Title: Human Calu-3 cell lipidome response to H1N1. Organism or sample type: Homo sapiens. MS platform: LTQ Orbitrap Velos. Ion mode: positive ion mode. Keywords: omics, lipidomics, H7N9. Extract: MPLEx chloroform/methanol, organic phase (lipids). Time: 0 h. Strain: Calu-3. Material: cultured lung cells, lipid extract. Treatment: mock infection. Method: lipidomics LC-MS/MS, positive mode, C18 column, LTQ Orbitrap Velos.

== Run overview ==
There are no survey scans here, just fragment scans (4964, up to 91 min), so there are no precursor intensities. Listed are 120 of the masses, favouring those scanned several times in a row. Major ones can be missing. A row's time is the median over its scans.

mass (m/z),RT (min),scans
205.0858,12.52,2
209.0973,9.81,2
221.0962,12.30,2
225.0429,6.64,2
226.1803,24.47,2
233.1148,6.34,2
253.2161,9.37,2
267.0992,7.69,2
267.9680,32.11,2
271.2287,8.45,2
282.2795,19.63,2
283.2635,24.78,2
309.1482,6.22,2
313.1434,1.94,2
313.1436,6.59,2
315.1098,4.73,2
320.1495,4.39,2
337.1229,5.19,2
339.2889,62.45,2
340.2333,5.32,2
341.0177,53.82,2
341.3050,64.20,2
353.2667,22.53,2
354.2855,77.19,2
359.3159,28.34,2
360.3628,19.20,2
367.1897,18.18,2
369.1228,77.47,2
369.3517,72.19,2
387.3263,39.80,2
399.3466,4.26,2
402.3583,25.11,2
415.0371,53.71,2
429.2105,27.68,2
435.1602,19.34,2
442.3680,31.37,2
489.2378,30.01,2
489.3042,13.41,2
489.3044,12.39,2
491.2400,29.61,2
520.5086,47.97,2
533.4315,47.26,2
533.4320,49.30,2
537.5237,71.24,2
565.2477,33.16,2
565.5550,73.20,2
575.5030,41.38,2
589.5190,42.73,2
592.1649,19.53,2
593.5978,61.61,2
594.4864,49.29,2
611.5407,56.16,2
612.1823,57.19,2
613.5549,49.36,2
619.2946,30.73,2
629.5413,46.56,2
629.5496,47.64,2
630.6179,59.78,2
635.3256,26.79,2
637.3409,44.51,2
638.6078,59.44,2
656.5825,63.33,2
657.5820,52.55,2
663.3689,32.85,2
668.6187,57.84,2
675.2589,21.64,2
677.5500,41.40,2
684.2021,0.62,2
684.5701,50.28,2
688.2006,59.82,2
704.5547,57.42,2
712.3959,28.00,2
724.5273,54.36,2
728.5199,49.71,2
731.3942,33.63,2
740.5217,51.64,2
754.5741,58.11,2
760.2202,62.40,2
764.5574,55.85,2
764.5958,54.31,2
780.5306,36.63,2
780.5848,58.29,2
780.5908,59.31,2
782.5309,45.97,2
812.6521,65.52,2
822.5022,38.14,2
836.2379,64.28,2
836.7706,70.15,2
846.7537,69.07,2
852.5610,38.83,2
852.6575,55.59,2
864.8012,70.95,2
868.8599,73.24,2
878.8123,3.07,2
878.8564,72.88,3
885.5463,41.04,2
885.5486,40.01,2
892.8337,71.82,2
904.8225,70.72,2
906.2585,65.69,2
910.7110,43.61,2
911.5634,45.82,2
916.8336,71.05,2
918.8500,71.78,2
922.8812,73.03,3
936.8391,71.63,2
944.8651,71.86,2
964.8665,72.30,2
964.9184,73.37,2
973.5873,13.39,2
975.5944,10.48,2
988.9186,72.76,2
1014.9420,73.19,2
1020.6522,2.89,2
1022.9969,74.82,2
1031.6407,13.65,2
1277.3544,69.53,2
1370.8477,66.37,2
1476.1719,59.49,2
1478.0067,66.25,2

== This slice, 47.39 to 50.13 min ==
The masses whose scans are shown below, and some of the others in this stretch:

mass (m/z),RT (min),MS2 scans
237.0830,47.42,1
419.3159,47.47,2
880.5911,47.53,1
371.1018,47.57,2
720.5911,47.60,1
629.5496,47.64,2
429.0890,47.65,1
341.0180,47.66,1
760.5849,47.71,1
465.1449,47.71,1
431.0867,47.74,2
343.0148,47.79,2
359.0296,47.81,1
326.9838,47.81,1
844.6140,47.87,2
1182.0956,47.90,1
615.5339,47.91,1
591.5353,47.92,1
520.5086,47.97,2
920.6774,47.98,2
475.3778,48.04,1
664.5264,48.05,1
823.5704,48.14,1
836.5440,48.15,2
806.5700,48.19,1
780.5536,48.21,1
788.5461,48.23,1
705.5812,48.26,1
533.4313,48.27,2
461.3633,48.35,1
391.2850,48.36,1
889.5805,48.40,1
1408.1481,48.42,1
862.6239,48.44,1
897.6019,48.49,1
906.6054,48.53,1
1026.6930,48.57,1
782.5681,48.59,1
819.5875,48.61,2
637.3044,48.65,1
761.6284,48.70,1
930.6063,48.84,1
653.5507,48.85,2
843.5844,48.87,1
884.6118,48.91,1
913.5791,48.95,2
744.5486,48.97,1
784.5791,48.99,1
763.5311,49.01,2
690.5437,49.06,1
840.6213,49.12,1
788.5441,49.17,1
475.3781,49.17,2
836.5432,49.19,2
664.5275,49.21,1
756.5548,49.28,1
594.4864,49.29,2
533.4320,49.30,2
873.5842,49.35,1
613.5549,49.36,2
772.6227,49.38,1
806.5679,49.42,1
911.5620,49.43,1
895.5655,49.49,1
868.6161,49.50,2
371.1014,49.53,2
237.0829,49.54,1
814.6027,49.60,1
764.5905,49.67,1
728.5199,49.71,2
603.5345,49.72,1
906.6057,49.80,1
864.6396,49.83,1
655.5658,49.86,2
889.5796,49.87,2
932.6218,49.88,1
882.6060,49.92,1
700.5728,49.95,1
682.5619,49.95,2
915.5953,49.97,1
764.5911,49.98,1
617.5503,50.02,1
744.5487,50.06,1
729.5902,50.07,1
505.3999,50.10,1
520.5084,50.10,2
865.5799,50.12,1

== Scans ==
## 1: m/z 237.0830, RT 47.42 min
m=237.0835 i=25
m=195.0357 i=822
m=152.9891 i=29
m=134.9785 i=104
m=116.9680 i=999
Reads as inorganic or metal-containing ion. Estimated probability 0.93.

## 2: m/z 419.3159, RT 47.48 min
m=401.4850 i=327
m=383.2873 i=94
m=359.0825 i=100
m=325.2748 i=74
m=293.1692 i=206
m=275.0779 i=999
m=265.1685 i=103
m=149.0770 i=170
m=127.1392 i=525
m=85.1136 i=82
Ion formula C26H43O4+; adduct and structure open. A better scan would help confirm this. Some main peaks are unassigned, so the spectrum may be mixed.

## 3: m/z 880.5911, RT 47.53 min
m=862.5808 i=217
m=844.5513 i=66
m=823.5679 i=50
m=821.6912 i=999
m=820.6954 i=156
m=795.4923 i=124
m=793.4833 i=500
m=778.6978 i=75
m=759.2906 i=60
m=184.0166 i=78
Tentative composition C45H87NO13P+.

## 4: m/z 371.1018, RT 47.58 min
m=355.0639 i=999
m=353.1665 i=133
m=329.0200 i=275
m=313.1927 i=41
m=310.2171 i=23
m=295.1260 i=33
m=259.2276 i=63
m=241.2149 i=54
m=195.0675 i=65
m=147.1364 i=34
Reads as siloxane background ion. A better scan would help confirm this. Estimated probability 0.93.

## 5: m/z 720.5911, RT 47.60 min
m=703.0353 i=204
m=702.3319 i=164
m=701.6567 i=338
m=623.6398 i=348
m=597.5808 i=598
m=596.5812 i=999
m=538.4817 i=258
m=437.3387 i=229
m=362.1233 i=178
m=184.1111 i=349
Tentative composition C40H83NO7P+.

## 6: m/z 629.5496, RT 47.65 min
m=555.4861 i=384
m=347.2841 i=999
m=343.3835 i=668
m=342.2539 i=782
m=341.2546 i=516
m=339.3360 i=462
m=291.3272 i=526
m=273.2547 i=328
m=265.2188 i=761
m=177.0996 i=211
Ion formula C41H73O4+; adduct and structure open. A better scan would help confirm this.

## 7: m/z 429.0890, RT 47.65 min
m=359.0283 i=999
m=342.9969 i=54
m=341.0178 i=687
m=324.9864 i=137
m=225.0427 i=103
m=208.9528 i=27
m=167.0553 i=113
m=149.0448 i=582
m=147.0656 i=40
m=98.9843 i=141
Reads as siloxane background ion. Estimated probability 0.95.

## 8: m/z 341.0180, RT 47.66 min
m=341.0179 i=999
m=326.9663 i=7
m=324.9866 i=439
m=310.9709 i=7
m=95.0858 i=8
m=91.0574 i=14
Tentative formulas, best first: C14H14ClN2O2S2+ 0.27.

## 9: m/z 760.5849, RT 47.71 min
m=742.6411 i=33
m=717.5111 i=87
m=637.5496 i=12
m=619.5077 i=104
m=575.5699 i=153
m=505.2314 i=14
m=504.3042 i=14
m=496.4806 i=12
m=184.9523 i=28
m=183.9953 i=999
Tentative composition C42H83NO8P+. Estimated probability 0.81.
Assigned peaks:
- 619.5077 = C35H72O6P+

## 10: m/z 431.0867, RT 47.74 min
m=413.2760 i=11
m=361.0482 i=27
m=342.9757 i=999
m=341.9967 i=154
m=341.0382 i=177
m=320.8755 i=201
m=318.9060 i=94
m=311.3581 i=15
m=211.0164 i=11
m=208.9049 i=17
Reads as inorganic or metal-containing ion. Estimated probability 0.80.

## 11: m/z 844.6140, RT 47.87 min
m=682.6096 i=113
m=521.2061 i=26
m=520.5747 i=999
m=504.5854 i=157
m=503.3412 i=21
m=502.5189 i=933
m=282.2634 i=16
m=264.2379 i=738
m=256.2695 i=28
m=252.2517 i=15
Ion formula C46H86NO12+; adduct and structure open. A better scan would help confirm this.

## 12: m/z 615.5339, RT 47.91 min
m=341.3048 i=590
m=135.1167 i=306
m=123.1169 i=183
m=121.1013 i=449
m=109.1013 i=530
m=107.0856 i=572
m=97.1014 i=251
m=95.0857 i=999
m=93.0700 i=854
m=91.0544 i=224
Tentative composition C40H71O4+. Estimated probability 0.87. Likely class: Glycerolipids.
Assigned peaks:
- 91.0544 = C7H7+
- 93.0700 = C7H9+
- 95.0857 = C7H11+
- 97.1014 = C7H13+
- 107.0856 = C8H11+
- 109.1013 = C8H13+
- 121.1013 = C9H13+
- 123.1169 = C9H15+
- 135.1167 = C10H15+
- 341.3048 = C21H41O3+

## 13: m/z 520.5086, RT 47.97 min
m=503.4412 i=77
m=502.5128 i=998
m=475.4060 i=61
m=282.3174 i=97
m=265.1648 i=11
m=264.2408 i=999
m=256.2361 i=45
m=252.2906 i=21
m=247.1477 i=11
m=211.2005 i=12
Ion formula C34H66NO2+; adduct and structure open. A better scan would help confirm this. Some main peaks are unassigned, so the spectrum may be mixed.

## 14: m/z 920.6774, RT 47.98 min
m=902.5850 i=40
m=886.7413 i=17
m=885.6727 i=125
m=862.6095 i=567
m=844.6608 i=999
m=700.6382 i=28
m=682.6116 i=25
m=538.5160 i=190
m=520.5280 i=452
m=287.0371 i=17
Ion C48H94N3O13+, likely [M+NH4]+ of C48H90N2O13; structure open. A better scan would help confirm this. Estimated probability 0.71.
Assigned peaks:
- 844.6608 = C46H90N3O10+ (C2H4O3 lost)
- 862.6095 = C45H86N2O13+•

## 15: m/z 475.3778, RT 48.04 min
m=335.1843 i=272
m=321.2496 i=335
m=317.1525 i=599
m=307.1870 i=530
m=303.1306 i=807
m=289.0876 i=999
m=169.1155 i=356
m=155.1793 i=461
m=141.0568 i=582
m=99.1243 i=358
By mass alone: 155.1793 C11H23+.

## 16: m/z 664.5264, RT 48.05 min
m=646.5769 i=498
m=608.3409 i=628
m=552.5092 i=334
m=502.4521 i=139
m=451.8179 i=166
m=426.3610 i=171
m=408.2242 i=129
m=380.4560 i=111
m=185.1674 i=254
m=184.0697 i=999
Tentative composition C36H75NO7P+.

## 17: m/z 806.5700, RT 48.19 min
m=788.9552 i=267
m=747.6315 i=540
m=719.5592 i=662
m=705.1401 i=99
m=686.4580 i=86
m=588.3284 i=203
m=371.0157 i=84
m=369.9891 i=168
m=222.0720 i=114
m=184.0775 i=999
Tentative composition C46H81NO8P+.

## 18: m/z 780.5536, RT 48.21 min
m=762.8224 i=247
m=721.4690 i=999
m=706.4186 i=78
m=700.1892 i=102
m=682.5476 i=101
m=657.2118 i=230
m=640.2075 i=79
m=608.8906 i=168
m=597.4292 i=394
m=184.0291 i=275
Tentative composition C44H79NO8P+.

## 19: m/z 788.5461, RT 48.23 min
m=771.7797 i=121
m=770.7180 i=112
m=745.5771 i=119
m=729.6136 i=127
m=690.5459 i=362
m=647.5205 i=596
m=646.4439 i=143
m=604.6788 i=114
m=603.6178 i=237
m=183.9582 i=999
Tentative composition C42H79NO10P+. A better scan would help confirm this.

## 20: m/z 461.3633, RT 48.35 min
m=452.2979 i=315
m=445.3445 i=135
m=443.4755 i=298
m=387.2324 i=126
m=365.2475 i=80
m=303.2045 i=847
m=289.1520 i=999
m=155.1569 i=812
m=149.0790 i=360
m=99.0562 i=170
Tentative composition C29H49O4+. A better scan would help confirm this. Some main peaks are unassigned, so the spectrum may be mixed.

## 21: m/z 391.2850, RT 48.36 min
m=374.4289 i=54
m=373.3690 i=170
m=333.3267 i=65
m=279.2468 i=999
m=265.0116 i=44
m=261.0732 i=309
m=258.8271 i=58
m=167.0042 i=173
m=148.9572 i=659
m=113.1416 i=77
Tentative composition C24H39O4+. A better scan would help confirm this. Some main peaks are unassigned, so the spectrum may be mixed.

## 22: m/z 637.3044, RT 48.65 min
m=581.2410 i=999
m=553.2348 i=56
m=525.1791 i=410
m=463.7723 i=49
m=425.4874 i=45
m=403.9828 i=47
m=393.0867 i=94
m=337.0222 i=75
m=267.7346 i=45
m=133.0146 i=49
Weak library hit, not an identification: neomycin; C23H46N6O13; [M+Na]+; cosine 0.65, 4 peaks. Precursor loses C4H8 to 581.2410.

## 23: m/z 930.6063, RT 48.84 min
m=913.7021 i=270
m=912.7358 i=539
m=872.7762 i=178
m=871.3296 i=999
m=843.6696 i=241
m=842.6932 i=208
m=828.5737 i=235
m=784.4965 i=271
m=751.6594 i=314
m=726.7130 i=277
Tentative composition C49H89NO13P+. Some main peaks are unassigned, so the spectrum may be mixed.

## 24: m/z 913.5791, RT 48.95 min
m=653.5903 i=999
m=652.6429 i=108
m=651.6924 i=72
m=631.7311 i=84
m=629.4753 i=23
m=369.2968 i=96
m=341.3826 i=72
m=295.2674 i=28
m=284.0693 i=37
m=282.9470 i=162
Tentative composition C49H86O13P+. A better scan would help confirm this.

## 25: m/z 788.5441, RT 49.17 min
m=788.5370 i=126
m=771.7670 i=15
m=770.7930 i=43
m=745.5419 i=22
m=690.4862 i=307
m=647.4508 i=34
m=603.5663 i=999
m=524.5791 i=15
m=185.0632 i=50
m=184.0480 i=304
Tentative composition C42H79NO10P+. A better scan would help confirm this.

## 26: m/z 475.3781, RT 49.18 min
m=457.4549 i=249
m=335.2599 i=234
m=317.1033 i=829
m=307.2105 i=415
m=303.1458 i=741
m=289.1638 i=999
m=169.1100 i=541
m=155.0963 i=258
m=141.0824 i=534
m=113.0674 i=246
Tentative composition C30H51O4+. A better scan would help confirm this. Some main peaks are unassigned, so the spectrum may be mixed.

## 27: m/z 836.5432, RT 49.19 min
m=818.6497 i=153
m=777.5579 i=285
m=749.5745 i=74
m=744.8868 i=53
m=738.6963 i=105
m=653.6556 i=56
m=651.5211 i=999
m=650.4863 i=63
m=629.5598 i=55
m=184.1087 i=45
Ion formula C46H79NO10P+; adduct and structure open. A better scan would help confirm this. Estimated probability 0.98.
Assigned peaks:
- 184.1087 = C6H19NO3P+
- 651.5211 = C39H71O7+

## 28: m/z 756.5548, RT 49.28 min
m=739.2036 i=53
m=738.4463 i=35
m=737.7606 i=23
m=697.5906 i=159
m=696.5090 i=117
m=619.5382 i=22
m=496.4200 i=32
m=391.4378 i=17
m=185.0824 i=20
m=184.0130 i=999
Tentative composition C42H79NO8P+. Estimated probability 0.71.
Assigned peaks:
- 696.5090 = C40H73O7P+•

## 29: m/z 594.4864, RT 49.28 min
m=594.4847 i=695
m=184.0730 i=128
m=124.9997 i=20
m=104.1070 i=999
Ion formula C32H69NO6P+; adduct and structure open. Estimated probability 1.00. Likely class: Glycerophospholipids.
Assigned peaks:
- 104.1070 = C5H14NO+
- 184.0730 = C5H15NO4P+
- 594.4847 = precursor

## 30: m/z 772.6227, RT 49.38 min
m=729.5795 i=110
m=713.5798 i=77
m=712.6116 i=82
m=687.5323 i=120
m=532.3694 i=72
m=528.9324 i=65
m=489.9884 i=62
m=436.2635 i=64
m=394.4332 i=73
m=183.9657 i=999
Tentative composition C44H87NO7P+.

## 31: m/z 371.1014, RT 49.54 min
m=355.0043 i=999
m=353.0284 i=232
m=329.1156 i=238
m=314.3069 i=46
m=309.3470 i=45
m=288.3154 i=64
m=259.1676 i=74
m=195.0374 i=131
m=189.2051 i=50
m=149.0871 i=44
Reads as siloxane background ion. A better scan would help confirm this. Estimated probability 0.93.

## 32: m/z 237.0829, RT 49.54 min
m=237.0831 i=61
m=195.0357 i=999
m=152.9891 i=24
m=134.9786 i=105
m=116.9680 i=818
Reads as inorganic or metal-containing ion. Estimated probability 0.93.

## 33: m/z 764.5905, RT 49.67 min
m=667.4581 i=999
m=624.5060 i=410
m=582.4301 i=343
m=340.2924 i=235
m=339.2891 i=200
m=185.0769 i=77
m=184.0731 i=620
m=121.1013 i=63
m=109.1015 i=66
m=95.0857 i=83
By mass alone: 121.1013 C9H13+, 109.1015 C8H13+, 95.0857 C7H11+.

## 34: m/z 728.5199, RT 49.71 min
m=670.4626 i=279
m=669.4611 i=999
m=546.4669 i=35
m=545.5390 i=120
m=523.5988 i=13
Ion formula C38H76NNaO8P+; adduct and structure open. A better scan would help confirm this. Some main peaks are unassigned, so the spectrum may be mixed.

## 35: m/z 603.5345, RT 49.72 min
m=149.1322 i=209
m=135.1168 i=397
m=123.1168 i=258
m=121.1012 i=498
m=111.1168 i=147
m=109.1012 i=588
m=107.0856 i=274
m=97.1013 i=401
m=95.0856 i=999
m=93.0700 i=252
Ion C39H71O4+, likely [M+H-H2O]+ of C39H72O5; structure open. Estimated probability 0.90. Likely class: Glycerolipids.
Assigned peaks:
- 93.0700 = C7H9+
- 95.0856 = C7H11+
- 97.1013 = C7H13+
- 107.0856 = C8H11+
- 109.1012 = C8H13+
- 111.1168 = C8H15+
- 121.1012 = C9H13+
- 123.1168 = C9H15+
- 135.1168 = C10H15+
- 149.1322 = C11H17+

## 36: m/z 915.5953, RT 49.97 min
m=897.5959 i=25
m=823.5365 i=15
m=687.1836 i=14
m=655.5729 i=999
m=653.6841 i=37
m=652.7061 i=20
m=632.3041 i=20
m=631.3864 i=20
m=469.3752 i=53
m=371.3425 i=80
Ion formula C49H88O13P+; adduct and structure open. A better scan would help confirm this.

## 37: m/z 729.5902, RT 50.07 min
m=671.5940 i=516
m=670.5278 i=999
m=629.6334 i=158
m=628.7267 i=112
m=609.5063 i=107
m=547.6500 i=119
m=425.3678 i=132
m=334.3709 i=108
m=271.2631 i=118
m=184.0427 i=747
Tentative composition C41H82N2O6P+. Estimated probability 0.53.
Assigned peaks:
- 271.2631 = C17H35O2+

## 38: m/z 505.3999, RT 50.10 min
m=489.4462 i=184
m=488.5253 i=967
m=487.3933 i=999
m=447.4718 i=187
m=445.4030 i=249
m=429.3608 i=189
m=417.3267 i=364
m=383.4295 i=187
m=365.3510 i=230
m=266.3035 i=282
Tentative composition C30H53N2O4+.

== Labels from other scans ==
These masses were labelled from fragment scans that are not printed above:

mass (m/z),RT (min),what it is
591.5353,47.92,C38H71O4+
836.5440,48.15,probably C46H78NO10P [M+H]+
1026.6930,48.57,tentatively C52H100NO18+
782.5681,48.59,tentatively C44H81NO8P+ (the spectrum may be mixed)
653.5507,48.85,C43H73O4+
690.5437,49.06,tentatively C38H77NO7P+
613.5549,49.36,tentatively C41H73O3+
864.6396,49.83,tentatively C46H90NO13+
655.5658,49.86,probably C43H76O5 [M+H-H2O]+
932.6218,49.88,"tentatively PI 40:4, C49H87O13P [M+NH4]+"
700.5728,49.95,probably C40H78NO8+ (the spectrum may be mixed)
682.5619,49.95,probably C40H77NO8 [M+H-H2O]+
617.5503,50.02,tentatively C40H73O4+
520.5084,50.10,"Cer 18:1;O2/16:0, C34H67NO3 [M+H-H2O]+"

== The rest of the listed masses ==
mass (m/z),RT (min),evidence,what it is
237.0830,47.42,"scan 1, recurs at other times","probably an inorganic or metal-containing ion (perhaps background, or a peak's tail)"
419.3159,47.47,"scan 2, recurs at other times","probably C26H43O4+ (the spectrum may be mixed) (perhaps background, or a peak's tail)"
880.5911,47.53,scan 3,tentatively C45H87NO13P+
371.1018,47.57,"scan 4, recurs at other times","probably a siloxane background ion (perhaps background, or a peak's tail)"
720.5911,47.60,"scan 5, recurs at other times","tentatively C40H83NO7P+ (perhaps background, or a peak's tail)"
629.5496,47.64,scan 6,probably C41H73O4+
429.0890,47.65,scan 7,probably a siloxane background ion
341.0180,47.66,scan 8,unassigned
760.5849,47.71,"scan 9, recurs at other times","tentatively C42H83NO8P+ (perhaps background, or a peak's tail)"
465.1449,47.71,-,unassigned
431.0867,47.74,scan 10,probably an inorganic or metal-containing ion
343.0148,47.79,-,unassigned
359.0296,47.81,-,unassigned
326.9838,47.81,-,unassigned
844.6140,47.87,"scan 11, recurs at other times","probably C46H86NO12+ (perhaps background, or a peak's tail)"
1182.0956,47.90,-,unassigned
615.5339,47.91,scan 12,tentatively C40H71O4+
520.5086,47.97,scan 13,probably C34H66NO2+ (the spectrum may be mixed)
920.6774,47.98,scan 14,probably C48H90N2O13 [M+NH4]+
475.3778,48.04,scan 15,unassigned
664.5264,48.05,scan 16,tentatively C36H75NO7P+
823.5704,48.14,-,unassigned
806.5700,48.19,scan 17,tentatively C46H81NO8P+
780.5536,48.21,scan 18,tentatively C44H79NO8P+
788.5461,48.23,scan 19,tentatively C42H79NO10P+
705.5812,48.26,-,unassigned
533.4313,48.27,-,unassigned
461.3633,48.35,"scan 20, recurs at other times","tentatively C29H49O4+ (the spectrum may be mixed) (perhaps background, or a peak's tail)"
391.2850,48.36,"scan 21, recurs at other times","tentatively C24H39O4+ (the spectrum may be mixed) (perhaps background, or a peak's tail)"
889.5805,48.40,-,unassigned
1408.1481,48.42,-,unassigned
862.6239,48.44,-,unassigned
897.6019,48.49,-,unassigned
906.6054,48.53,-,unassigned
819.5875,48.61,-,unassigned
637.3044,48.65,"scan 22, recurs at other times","unassigned (perhaps background, or a peak's tail)"
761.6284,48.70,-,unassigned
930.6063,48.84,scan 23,tentatively C49H89NO13P+ (the spectrum may be mixed)
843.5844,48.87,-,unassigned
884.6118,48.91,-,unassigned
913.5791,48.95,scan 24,tentatively C49H86O13P+
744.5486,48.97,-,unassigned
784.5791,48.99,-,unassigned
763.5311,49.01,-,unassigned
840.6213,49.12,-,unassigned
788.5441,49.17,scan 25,tentatively C42H79NO10P+
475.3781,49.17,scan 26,tentatively C30H51O4+ (the spectrum may be mixed)
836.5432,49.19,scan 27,probably C46H79NO10P+
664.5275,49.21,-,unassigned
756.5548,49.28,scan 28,tentatively C42H79NO8P+
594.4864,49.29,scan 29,C32H69NO6P+
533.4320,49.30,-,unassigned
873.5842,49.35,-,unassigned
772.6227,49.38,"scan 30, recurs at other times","tentatively C44H87NO7P+ (perhaps background, or a peak's tail)"
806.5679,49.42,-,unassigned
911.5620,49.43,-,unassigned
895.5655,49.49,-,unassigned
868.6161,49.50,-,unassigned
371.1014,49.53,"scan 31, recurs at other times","probably a siloxane background ion (perhaps background, or a peak's tail)"
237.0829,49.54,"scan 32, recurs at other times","probably an inorganic or metal-containing ion (perhaps background, or a peak's tail)"
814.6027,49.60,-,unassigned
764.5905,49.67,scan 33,unassigned
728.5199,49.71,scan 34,probably C38H76NNaO8P+ (the spectrum may be mixed)
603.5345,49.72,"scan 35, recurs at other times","probably C39H72O5 [M+H-H2O]+ (perhaps background, or a peak's tail)"
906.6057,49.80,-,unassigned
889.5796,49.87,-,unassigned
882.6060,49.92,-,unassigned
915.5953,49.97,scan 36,probably C49H88O13P+
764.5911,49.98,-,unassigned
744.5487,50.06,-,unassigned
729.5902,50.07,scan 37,tentatively C41H82N2O6P+
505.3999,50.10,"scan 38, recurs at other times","tentatively C30H53N2O4+ (perhaps background, or a peak's tail)"
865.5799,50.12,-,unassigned